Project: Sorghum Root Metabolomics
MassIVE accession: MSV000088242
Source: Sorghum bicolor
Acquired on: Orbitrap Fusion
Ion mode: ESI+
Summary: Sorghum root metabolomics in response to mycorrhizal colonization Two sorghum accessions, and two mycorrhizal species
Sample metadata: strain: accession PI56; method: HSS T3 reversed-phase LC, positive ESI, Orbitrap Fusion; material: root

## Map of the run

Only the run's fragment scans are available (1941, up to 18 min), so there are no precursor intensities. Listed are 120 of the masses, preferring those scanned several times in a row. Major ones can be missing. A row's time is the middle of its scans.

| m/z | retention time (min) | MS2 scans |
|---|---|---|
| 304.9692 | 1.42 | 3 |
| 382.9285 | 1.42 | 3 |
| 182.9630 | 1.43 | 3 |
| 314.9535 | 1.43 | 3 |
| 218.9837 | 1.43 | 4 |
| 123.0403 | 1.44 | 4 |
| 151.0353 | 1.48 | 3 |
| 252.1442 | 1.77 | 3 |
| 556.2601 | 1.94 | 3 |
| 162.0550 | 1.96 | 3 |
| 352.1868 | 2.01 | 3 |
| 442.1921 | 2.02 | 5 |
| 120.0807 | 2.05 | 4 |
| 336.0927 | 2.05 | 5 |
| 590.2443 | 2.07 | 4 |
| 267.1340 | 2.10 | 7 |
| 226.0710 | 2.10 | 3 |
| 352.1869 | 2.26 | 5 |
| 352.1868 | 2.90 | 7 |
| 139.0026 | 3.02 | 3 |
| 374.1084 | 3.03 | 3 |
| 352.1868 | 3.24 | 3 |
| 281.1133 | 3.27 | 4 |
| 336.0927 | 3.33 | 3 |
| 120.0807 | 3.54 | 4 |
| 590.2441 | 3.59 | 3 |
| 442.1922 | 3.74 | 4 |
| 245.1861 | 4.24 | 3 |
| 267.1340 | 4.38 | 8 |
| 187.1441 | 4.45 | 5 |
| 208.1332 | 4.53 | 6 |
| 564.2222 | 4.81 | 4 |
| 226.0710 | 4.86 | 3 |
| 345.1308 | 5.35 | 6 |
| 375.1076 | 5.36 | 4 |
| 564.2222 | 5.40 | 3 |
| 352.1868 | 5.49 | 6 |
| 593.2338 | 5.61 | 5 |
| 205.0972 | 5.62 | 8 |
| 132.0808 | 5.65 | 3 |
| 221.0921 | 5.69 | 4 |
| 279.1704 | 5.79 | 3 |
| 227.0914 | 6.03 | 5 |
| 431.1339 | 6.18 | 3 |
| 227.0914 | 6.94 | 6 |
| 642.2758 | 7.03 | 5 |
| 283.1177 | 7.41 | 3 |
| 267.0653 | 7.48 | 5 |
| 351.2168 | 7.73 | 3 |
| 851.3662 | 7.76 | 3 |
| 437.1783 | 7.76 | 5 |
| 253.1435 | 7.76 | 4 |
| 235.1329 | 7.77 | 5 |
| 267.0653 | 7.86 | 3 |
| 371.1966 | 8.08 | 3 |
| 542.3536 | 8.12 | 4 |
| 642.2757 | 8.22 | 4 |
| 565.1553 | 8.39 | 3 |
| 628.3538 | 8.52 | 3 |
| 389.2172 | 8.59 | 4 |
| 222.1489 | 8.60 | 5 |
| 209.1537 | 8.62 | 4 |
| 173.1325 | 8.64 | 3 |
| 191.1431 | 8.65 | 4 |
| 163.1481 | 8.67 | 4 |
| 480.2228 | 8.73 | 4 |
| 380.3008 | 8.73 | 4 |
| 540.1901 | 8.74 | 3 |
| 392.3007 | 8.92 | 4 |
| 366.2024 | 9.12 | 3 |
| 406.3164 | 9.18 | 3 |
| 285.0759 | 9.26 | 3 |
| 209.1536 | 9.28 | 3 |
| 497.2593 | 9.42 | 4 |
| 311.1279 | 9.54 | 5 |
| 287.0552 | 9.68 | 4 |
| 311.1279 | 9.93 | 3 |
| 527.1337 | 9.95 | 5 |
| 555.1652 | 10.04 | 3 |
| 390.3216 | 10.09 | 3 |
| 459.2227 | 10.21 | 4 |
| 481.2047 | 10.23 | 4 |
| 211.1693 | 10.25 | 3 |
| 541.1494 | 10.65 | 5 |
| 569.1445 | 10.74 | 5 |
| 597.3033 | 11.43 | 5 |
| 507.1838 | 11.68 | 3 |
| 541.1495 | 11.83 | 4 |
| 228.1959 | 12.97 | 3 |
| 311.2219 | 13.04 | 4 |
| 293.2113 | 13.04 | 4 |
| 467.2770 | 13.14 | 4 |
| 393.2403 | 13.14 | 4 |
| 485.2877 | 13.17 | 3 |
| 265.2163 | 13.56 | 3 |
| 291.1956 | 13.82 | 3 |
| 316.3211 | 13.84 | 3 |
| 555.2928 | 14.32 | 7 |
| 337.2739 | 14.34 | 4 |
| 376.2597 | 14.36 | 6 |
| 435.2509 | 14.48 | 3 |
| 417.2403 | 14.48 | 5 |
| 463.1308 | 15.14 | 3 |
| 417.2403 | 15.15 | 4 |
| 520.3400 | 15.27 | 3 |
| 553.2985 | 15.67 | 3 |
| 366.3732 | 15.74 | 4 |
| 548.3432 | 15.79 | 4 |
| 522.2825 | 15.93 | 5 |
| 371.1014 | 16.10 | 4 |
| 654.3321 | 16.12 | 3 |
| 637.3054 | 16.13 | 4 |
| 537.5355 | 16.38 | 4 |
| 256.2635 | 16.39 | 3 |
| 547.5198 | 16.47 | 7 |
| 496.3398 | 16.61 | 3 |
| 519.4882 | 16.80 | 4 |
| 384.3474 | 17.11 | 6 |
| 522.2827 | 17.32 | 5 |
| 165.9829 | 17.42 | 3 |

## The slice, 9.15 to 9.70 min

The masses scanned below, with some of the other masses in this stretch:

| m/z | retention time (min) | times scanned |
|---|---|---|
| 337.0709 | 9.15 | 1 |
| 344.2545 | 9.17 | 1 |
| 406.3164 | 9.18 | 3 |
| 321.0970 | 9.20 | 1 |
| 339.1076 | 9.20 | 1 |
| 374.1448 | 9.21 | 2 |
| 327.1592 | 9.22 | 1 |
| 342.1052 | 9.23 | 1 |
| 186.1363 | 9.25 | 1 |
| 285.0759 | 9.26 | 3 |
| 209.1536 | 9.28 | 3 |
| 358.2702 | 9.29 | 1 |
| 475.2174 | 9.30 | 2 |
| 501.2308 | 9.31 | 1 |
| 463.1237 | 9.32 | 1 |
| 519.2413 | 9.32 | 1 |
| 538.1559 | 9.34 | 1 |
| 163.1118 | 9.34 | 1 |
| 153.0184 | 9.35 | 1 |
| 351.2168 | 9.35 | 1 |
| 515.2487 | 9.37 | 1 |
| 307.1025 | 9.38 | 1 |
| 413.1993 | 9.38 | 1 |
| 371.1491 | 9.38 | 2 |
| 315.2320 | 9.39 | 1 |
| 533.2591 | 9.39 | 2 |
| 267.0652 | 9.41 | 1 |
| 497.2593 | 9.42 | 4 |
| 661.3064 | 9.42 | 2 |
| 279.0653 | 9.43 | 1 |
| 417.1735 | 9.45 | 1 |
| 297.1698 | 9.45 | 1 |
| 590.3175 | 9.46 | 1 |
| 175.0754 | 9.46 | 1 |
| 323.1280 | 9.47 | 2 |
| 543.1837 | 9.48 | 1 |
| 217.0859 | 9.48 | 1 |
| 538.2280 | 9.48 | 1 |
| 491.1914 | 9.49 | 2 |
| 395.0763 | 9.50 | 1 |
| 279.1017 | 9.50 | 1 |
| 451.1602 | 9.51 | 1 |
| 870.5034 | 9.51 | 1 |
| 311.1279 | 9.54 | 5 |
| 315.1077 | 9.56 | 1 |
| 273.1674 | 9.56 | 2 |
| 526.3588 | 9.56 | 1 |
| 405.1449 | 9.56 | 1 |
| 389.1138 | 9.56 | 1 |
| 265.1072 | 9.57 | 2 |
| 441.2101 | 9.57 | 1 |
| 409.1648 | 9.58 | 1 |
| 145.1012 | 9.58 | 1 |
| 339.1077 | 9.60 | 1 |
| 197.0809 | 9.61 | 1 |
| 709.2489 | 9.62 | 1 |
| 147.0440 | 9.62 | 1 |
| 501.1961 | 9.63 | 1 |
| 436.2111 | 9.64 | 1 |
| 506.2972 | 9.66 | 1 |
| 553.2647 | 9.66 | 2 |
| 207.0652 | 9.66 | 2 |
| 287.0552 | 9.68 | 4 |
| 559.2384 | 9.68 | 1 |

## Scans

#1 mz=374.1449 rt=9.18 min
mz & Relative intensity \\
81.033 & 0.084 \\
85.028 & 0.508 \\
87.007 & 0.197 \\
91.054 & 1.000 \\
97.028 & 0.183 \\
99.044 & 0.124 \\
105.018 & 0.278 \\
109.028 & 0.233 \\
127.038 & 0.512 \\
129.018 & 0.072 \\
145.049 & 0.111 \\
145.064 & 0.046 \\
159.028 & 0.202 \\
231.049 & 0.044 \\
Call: Tentatively O=C(O)CC(=O)OCC1OC(OCc2ccccc2)C(O)C(O)C1O or a related isomer (C16H20O9, [M+NH4]+). (p = 0.55). Class: Organooxygen compounds.
Annotated peaks:
- 81.033 C5H5O+
- 85.028 C4H5O2+
- 87.007 C3H3O3+
- 91.054 C7H7+
- 97.028 C5H5O2+
- 99.044 C5H7O2+
- 105.018 C3H5O4+
- 109.028 C6H5O2+
- 127.038 C6H7O3+
- 129.018 C5H5O4+
- 145.049 C6H9O4+
- 145.064 C10H9O+
- 159.028 C6H7O5+
- 231.049 C9H11O7+

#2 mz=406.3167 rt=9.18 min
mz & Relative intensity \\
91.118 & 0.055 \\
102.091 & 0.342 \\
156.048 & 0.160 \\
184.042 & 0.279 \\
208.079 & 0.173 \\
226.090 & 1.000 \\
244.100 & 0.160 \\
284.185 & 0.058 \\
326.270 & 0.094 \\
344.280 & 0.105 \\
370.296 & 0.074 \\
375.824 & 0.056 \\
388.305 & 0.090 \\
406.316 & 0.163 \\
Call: The ion is C21H44NO6+. This scan alone may not settle the call. Much of the strong signal is not assigned to this ion.

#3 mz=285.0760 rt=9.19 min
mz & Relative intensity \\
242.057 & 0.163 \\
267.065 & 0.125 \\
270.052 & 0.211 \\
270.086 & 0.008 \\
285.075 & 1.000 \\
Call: Tentatively Acacetin, COc1ccc(-c2cc(=O)c3c(O)cc(O)cc3o2)cc1 or a related isomer (C16H12O5, [M+H]+). (p = 0.53).
Annotated peaks:
- 242.057 C14H10O4+•
- 267.065 C16H11O4+
- 270.052 C15H10O5+•
- 285.075 C16H13O5+ (precursor)
Possible structures for C16H12O5 [M+H]+ (probability):
- Acacetin, COc1ccc(-c2cc(=O)c3c(O)cc(O)cc3o2)cc1 21%
- Genkwanin, COc1cc(O)c2c(=O)cc(-c3ccc(O)cc3)oc2c1 8%
- something else 71%

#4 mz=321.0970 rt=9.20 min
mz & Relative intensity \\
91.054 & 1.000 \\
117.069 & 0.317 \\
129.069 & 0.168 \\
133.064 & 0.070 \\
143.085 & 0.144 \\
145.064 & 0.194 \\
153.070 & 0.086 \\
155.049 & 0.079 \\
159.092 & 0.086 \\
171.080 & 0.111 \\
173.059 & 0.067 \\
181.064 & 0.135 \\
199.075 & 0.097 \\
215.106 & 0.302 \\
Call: Ion formula probably C16H17O7+. (p = 0.52).
Annotated peaks:
- 91.054 C7H7+
- 117.069 C9H9+
- 129.069 C10H9+
- 133.064 C9H9O+
- 143.085 C11H11+
- 145.064 C10H9O+
- 153.070 C12H9+
- 155.049 C11H7O+
- 171.080 C12H11O+
- 173.059 C11H9O2+
- 181.064 C13H9O+
- 199.075 C13H11O2+
- 215.106 C14H15O2+

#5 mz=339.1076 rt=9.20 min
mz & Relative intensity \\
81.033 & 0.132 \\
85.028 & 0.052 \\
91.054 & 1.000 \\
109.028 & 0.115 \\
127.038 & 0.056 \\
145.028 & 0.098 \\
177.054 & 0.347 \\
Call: The ion is C16H19O8+. (p = 1.00).
Annotated peaks:
- 81.033 C5H5O+
- 85.028 C4H5O2+
- 91.054 C7H7+
- 109.028 C6H5O2+
- 127.038 C6H7O3+
- 145.028 C9H5O2+
- 177.054 C10H9O3+

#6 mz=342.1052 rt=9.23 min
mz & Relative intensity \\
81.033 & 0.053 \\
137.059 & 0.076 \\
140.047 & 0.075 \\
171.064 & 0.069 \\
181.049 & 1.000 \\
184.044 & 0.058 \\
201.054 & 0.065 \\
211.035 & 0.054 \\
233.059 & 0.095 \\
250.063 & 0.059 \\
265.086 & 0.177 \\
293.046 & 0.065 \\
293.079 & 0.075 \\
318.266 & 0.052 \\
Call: C19H17O6+; most likely C19H16O6 as [M+H]+. No structure assigned. The selected precursor is its M+1 isotope peak. (p = 0.72)

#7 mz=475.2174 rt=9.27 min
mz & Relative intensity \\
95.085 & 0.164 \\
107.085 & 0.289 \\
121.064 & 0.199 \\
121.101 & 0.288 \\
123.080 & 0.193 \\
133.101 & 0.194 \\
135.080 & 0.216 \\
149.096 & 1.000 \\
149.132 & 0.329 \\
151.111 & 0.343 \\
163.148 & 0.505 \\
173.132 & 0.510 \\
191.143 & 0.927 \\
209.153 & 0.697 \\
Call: The ion is C22H35O11+. (p = 1.00).
Annotated peaks:
- 95.085 C7H11+
- 107.085 C8H11+
- 121.064 C8H9O+
- 121.101 C9H13+
- 123.080 C8H11O+
- 133.101 C10H13+
- 135.080 C9H11O+
- 149.096 C10H13O+
- 149.132 C11H17+
- 151.111 C10H15O+
- 163.148 C12H19+
- 173.132 C13H17+
- 191.143 C13H19O+
- 209.153 C13H21O2+

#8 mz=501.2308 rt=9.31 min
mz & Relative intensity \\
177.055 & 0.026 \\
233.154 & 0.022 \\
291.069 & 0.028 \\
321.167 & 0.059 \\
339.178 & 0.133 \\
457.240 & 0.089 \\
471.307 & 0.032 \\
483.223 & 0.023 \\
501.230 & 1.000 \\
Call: C22H38NaO11+; most likely C22H38O11 as [M+Na]+. No structure assigned. (p = 0.97).
Annotated peaks:
- 177.055 C10H9O3+
- 233.154 C15H21O2+
- 291.069 C11H15O9+
- 321.167 C16H26NaO5+
- 339.178 C18H27O6+
- 457.240 C21H38NaO9+
- 501.230 C22H38NaO11+ (precursor)

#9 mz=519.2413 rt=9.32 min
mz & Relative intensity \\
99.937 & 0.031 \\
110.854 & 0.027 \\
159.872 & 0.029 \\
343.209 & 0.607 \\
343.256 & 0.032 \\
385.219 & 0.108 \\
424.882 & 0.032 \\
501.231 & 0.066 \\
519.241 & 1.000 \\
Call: C22H40NaO12+; most likely C22H40O12 as [M+Na]+. No structure assigned. (p = 0.97).
Annotated peaks:
- 343.209 C16H32NaO6+
- 385.219 C18H34NaO7+
- 519.241 C22H40NaO12+ (precursor)

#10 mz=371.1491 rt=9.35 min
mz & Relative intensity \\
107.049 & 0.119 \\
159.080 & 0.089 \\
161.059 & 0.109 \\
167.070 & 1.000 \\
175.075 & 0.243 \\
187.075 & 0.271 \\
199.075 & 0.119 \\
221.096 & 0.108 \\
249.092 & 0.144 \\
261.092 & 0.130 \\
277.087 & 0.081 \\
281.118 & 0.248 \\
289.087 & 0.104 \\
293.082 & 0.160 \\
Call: Ion formula probably C21H23O6+. (p = 0.88).
Annotated peaks:
- 107.049 C7H7O+
- 159.080 C11H11O+
- 161.059 C10H9O2+
- 167.070 C9H11O3+
- 175.075 C11H11O2+
- 187.075 C12H11O2+
- 199.075 C13H11O2+
- 221.096 C16H13O+
Possible structures for C21H24O7 [M+H-H2O]+ (probability):
- Simulanol, COc1cc(C2Oc3c(OC)cc(C=CCO)cc3C2CO)cc(OC)c1O 20%
- something else 80%

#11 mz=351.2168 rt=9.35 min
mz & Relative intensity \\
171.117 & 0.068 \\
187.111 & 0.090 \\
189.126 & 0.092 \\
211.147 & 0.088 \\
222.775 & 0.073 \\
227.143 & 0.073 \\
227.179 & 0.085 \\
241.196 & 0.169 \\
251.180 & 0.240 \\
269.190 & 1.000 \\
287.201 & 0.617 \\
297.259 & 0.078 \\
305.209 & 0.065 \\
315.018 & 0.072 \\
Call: C20H31O5+; most likely C20H30O5 as [M+H]+. No structure assigned.

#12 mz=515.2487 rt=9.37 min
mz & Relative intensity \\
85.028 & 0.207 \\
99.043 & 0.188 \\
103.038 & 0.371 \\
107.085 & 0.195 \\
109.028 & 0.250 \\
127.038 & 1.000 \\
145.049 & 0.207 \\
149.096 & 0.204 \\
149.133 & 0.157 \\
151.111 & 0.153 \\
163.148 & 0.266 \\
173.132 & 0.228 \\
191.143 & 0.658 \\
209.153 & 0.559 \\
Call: The ion is C25H39O11+. (p = 1.00).
Annotated peaks:
- 85.028 C4H5O2+
- 99.043 C5H7O2+
- 103.038 C4H7O3+
- 107.085 C8H11+
- 109.028 C6H5O2+
- 127.038 C6H7O3+
- 145.049 C6H9O4+
- 149.096 C10H13O+
- 149.133 C11H17+
- 151.111 C10H15O+
- 163.148 C12H19+
- 173.132 C13H17+
- 191.143 C13H19O+
- 209.153 C13H21O2+

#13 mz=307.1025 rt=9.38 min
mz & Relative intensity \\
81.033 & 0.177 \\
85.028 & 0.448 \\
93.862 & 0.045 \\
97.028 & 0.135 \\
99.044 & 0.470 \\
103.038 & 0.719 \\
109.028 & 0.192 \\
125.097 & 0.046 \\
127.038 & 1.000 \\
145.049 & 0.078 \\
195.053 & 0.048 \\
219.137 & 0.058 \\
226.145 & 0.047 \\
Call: The ion is C12H19O9+. (p = 1.00).
Annotated peaks:
- 81.033 C5H5O+
- 85.028 C4H5O2+
- 97.028 C5H5O2+
- 99.044 C5H7O2+
- 103.038 C4H7O3+
- 109.028 C6H5O2+
- 127.038 C6H7O3+
- 145.049 C6H9O4+

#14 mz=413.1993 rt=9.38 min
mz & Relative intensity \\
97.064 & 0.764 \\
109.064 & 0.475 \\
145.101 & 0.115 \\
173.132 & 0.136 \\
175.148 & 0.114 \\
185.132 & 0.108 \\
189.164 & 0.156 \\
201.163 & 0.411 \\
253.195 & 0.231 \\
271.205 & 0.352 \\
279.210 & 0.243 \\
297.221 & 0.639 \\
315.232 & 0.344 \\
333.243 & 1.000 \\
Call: C21H33O6S+; most likely C21H32O6S as [M+H]+. No structure assigned. (p = 0.99). Class: Steroids and steroid derivatives.
Annotated peaks:
- 97.064 C6H9O+
- 109.064 C7H9O+
- 145.101 C11H13+
- 173.132 C13H17+
- 175.148 C13H19+
- 185.132 C14H17+
- 189.164 C14H21+
- 201.163 C15H21+
- 253.195 C19H25+
- 271.205 C19H27O+

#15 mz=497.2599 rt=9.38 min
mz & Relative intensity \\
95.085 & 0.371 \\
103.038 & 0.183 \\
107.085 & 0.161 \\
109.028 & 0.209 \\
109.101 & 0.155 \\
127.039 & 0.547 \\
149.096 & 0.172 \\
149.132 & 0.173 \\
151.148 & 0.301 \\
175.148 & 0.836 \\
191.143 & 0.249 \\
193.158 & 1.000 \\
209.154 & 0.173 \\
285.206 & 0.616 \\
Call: C22H41O12+; most likely C22H40O12 as [M+H]+. No structure assigned. (p = 0.78).
Annotated peaks:
- 95.085 C7H11+
- 103.038 C4H7O3+
- 107.085 C8H11+
- 109.028 C6H5O2+
- 109.101 C8H13+
- 127.039 C6H7O3+
- 149.096 C10H13O+
- 149.132 C11H17+
- 151.148 C11H19+
- 175.148 C13H19+
- 191.143 C13H19O+
- 193.158 C13H21O+
- 209.154 C13H21O2+
- 285.206 C16H29O4+

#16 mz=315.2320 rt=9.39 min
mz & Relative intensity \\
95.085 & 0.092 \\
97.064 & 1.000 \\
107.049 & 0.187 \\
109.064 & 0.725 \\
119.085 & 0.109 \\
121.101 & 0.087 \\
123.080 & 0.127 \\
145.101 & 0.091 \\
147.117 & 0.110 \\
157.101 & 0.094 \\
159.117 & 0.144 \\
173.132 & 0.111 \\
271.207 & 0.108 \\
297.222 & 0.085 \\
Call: C21H31O2+; most likely C21H30O2 as [M+H]+. No structure assigned. (p = 0.82). Class: Steroids and steroid derivatives.
Annotated peaks:
- 95.085 C7H11+
- 97.064 C6H9O+
- 107.049 C7H7O+
- 109.064 C7H9O+
- 119.085 C9H11+
- 121.101 C9H13+
- 123.080 C8H11O+
- 145.101 C11H13+
- 147.117 C11H15+
- 157.101 C12H13+
- 159.117 C12H15+
- 173.132 C13H17+

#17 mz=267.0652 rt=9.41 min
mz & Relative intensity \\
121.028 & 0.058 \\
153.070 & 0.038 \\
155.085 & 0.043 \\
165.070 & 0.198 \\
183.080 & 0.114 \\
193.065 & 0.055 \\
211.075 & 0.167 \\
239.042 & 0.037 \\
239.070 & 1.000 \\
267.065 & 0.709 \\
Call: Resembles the [M+H]+ spectrum of 1,5-dihydroxyanthraquinone (O=C1c2cccc(O)c2C(=O)c2cccc(O)c21, m/z 241.0495); the precursor differs by +C2H2. So [M+H]+ of C16H10O4. Treat the relationship as a lead only.
Annotated peaks:
- 121.028 C7H5O2+
- 153.070 C12H9+
- 183.080 C13H11O+
- 193.065 C14H9O+
- 211.075 C14H11O2+
- 239.070 C15H11O3+
- 267.065 C16H11O4+ (precursor)

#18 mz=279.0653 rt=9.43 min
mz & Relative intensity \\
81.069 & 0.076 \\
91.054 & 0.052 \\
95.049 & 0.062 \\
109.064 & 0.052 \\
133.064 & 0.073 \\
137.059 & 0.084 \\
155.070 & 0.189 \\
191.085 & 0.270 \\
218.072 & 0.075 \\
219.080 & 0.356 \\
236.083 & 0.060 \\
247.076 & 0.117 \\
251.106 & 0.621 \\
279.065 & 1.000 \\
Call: Small ions: 155.070 C8H11O3+, 109.064 C7H9O+, 95.049 C6H7O+, 91.054 C7H7+, 81.069 C6H9+.

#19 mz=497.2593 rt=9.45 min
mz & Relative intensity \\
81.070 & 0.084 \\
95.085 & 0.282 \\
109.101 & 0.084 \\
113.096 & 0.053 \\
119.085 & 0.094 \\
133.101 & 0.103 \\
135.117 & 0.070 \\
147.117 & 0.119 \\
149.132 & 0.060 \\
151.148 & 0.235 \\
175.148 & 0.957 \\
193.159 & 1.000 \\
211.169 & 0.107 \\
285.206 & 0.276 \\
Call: C22H41O12+; most likely C22H40O12 as [M+H]+. No structure assigned. (p = 0.89). Class: Fatty Acyls.
Annotated peaks:
- 81.070 C6H9+
- 95.085 C7H11+
- 109.101 C8H13+
- 113.096 C7H13O+
- 119.085 C9H11+
- 133.101 C10H13+
- 135.117 C10H15+
- 147.117 C11H15+
- 149.132 C11H17+
- 151.148 C11H19+
- 175.148 C13H19+
- 193.159 C13H21O+
- 211.169 C13H23O2+

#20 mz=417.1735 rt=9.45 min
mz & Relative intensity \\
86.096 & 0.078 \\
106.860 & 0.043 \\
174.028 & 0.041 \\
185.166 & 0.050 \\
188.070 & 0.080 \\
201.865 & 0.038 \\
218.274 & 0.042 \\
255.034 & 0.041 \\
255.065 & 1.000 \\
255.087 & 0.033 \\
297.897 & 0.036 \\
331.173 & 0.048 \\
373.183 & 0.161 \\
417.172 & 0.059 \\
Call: The ion is C17H30NaO10+. This scan alone may not settle the call. Much of the strong signal is not assigned to this ion.

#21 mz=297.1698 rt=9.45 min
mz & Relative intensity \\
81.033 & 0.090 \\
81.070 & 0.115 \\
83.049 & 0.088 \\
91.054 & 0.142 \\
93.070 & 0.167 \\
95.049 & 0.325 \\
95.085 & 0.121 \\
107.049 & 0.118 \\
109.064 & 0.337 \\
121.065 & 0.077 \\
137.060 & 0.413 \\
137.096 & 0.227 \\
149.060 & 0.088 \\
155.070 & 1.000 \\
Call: The ion is C16H25O5+. (p = 0.99).
Annotated peaks:
- 81.033 C5H5O+
- 81.070 C6H9+
- 83.049 C5H7O+
- 91.054 C7H7+
- 93.070 C7H9+
- 95.049 C6H7O+
- 95.085 C7H11+
- 107.049 C7H7O+
- 109.064 C7H9O+
- 121.065 C8H9O+
- 137.060 C8H9O2+
- 137.096 C9H13O+
- 149.060 C9H9O2+
- 155.070 C8H11O3+

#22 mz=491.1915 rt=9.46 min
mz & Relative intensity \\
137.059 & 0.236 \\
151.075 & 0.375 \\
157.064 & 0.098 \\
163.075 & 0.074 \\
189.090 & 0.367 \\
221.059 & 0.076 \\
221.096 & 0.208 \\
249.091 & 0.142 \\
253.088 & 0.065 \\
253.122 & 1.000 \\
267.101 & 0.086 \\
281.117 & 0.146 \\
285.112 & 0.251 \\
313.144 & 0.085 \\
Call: Ion formula probably C25H31O10+. (p = 0.78).
Annotated peaks:
- 137.059 C8H9O2+
- 151.075 C9H11O2+
- 157.064 C11H9O+
- 163.075 C10H11O2+
- 189.090 C12H13O2+
- 221.059 C15H9O2+
- 221.096 C16H13O+
- 249.091 C17H13O2+
- 253.122 C17H17O2+
- 267.101 C17H15O3+
- 281.117 C18H17O3+
- 285.112 C17H17O4+

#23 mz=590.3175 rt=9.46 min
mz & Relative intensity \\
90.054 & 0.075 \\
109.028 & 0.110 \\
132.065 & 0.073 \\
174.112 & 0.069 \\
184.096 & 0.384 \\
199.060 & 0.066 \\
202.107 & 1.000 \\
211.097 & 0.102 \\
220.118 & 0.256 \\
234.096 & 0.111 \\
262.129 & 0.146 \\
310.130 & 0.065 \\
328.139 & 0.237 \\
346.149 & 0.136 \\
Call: Small ions: 174.112 C8H16NO3+, 132.065 C5H10NO3+, 109.028 C6H5O2+, 90.054 C3H8NO2+.

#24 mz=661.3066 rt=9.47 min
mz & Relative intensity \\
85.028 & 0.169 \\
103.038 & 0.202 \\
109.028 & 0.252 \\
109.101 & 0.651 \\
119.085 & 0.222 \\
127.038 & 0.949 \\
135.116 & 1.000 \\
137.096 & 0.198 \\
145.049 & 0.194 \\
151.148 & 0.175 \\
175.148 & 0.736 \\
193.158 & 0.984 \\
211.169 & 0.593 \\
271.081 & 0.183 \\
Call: C31H49O15+; most likely C31H48O15 as [M+H]+. No structure assigned. (p = 0.81).
Annotated peaks:
- 85.028 C4H5O2+
- 103.038 C4H7O3+
- 109.028 C6H5O2+
- 109.101 C8H13+
- 119.085 C9H11+
- 127.038 C6H7O3+
- 135.116 C10H15+
- 137.096 C9H13O+
- 145.049 C6H9O4+
- 151.148 C11H19+
- 175.148 C13H19+
- 193.158 C13H21O+
- 211.169 C13H23O2+

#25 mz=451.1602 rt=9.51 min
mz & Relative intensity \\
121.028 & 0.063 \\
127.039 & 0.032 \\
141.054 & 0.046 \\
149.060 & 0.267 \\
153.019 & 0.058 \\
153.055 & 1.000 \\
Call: The ion is C22H27O10+. (p = 0.99). Class: Flavonoids.
Annotated peaks:
- 121.028 C7H5O2+
- 141.054 C7H9O3+
- 149.060 C9H9O2+
- 153.019 C7H5O4+
- 153.055 C8H9O3+

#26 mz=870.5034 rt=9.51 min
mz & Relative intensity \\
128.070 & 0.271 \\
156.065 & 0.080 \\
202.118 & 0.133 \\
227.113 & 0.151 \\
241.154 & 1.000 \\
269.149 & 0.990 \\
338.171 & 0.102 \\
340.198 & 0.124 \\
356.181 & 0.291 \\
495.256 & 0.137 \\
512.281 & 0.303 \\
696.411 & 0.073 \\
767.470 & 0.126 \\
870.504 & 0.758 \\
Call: Small ions: 156.065 C7H10NO3+, 128.070 C6H10NO2+.

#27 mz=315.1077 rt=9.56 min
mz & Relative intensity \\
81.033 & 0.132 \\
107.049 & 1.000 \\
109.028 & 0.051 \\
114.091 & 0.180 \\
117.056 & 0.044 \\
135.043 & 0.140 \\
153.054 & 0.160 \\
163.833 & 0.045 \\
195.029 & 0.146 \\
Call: C14H19O8+; most likely C14H18O8 as [M+H]+. No structure assigned. (p = 0.70).
Annotated peaks:
- 81.033 C5H5O+
- 107.049 C7H7O+
- 109.028 C6H5O2+
- 135.043 C8H7O2+
- 153.054 C8H9O3+
- 195.029 C9H7O5+

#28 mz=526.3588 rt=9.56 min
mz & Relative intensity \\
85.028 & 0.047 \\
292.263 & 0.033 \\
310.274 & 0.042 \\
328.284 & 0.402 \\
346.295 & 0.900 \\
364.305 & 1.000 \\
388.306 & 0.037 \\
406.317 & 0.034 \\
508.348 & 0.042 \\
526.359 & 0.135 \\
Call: C25H52NO10+; most likely C25H51NO10 as [M+H]+. No structure assigned. (p = 0.93). Class: Fatty Acyls.
Annotated peaks:
- 85.028 C4H5O2+
- 328.284 C19H38NO3+
- 346.295 C19H40NO4+
- 364.305 C19H42NO5+
- 526.359 C25H52NO10+ (precursor)

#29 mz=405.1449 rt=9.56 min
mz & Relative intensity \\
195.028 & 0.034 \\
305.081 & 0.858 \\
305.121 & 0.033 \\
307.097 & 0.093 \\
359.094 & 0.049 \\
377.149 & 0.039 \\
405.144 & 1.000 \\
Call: No confident match or formula.

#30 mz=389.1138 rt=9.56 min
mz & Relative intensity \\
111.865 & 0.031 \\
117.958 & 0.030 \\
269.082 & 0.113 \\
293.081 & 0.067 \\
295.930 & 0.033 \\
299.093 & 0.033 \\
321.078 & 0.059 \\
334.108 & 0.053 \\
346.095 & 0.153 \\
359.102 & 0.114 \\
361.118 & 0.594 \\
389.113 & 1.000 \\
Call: Mass differences fit CO to 361.118, CH2O to 359.102.

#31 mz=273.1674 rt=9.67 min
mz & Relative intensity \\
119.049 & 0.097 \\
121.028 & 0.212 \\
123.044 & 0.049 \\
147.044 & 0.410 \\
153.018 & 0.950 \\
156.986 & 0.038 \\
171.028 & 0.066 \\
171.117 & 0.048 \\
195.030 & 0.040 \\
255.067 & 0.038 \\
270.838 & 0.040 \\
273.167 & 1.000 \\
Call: Unassigned.

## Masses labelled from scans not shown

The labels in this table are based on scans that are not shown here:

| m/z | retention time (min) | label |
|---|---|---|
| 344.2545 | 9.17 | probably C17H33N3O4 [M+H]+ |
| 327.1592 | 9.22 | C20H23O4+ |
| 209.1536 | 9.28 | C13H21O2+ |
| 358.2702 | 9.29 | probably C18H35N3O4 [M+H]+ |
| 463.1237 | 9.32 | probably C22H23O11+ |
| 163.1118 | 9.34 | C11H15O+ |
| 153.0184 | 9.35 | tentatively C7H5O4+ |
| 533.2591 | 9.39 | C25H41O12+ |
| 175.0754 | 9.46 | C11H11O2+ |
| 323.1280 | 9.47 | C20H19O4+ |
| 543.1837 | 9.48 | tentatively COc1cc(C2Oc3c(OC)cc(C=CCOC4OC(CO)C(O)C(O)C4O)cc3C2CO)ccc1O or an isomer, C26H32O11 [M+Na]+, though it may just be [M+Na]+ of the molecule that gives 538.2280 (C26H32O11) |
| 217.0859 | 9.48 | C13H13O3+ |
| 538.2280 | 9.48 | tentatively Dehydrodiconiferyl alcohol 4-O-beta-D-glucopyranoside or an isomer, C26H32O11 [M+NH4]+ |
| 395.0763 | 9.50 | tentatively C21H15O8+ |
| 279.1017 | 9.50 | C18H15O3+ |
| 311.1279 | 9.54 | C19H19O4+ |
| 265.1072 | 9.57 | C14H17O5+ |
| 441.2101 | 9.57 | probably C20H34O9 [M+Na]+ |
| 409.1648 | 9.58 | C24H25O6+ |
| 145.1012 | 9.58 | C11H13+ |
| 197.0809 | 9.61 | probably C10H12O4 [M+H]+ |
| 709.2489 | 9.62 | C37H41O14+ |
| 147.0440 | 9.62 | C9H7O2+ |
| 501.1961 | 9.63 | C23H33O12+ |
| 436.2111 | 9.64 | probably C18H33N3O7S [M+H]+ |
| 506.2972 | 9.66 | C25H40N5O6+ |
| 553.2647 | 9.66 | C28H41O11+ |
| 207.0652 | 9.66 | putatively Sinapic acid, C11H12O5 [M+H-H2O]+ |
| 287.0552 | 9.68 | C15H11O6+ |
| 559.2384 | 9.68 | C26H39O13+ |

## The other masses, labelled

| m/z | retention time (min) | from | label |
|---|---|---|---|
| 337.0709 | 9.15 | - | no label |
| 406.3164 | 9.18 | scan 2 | probably C21H44NO6+ (the spectrum may be mixed) |
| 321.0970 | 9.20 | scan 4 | tentatively C16H17O7+ |
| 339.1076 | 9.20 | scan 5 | C16H19O8+ |
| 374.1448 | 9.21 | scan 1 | tentatively O=C(O)CC(=O)OCC1OC(OCc2ccccc2)C(O)C(O)C1O or an isomer, C16H20O9 [M+NH4]+ |
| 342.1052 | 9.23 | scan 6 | perhaps an isotope peak of C19H17O6+ |
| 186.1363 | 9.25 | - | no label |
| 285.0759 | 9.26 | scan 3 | tentatively Acacetin or an isomer, C16H12O5 [M+H]+ |
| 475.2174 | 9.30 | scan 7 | C22H35O11+ |
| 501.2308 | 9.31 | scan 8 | probably C22H38O11 [M+Na]+ |
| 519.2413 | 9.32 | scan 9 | probably C22H40O12 [M+Na]+ |
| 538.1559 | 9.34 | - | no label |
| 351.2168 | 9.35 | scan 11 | probably C20H30O5 [M+H]+ |
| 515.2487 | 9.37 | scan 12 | C25H39O11+ |
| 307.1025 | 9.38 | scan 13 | C12H19O9+ |
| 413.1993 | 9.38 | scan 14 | probably C21H32O6S [M+H]+ |
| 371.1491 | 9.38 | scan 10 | tentatively C21H23O6+ |
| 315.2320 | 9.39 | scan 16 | probably C21H30O2 [M+H]+ |
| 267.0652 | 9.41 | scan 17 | probably C16H10O4 [M+H]+ |
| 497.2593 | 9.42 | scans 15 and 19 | probably C22H40O12 [M+H]+ |
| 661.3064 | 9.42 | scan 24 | probably C31H48O15 [M+H]+ |
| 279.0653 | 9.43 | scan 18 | no label |
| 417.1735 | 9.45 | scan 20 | probably C17H30NaO10+ (the spectrum may be mixed) |
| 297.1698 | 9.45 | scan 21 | C16H25O5+ |
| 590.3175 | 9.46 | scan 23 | no label |
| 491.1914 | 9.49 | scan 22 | tentatively C25H31O10+ |
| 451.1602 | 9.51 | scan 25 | C22H27O10+ |
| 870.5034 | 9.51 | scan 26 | no label |
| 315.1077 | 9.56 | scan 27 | probably C14H18O8 [M+H]+ |
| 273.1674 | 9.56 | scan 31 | no label |
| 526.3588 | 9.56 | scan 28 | probably C25H51NO10 [M+H]+ |
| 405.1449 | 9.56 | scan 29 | no label |
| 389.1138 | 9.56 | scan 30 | no label |
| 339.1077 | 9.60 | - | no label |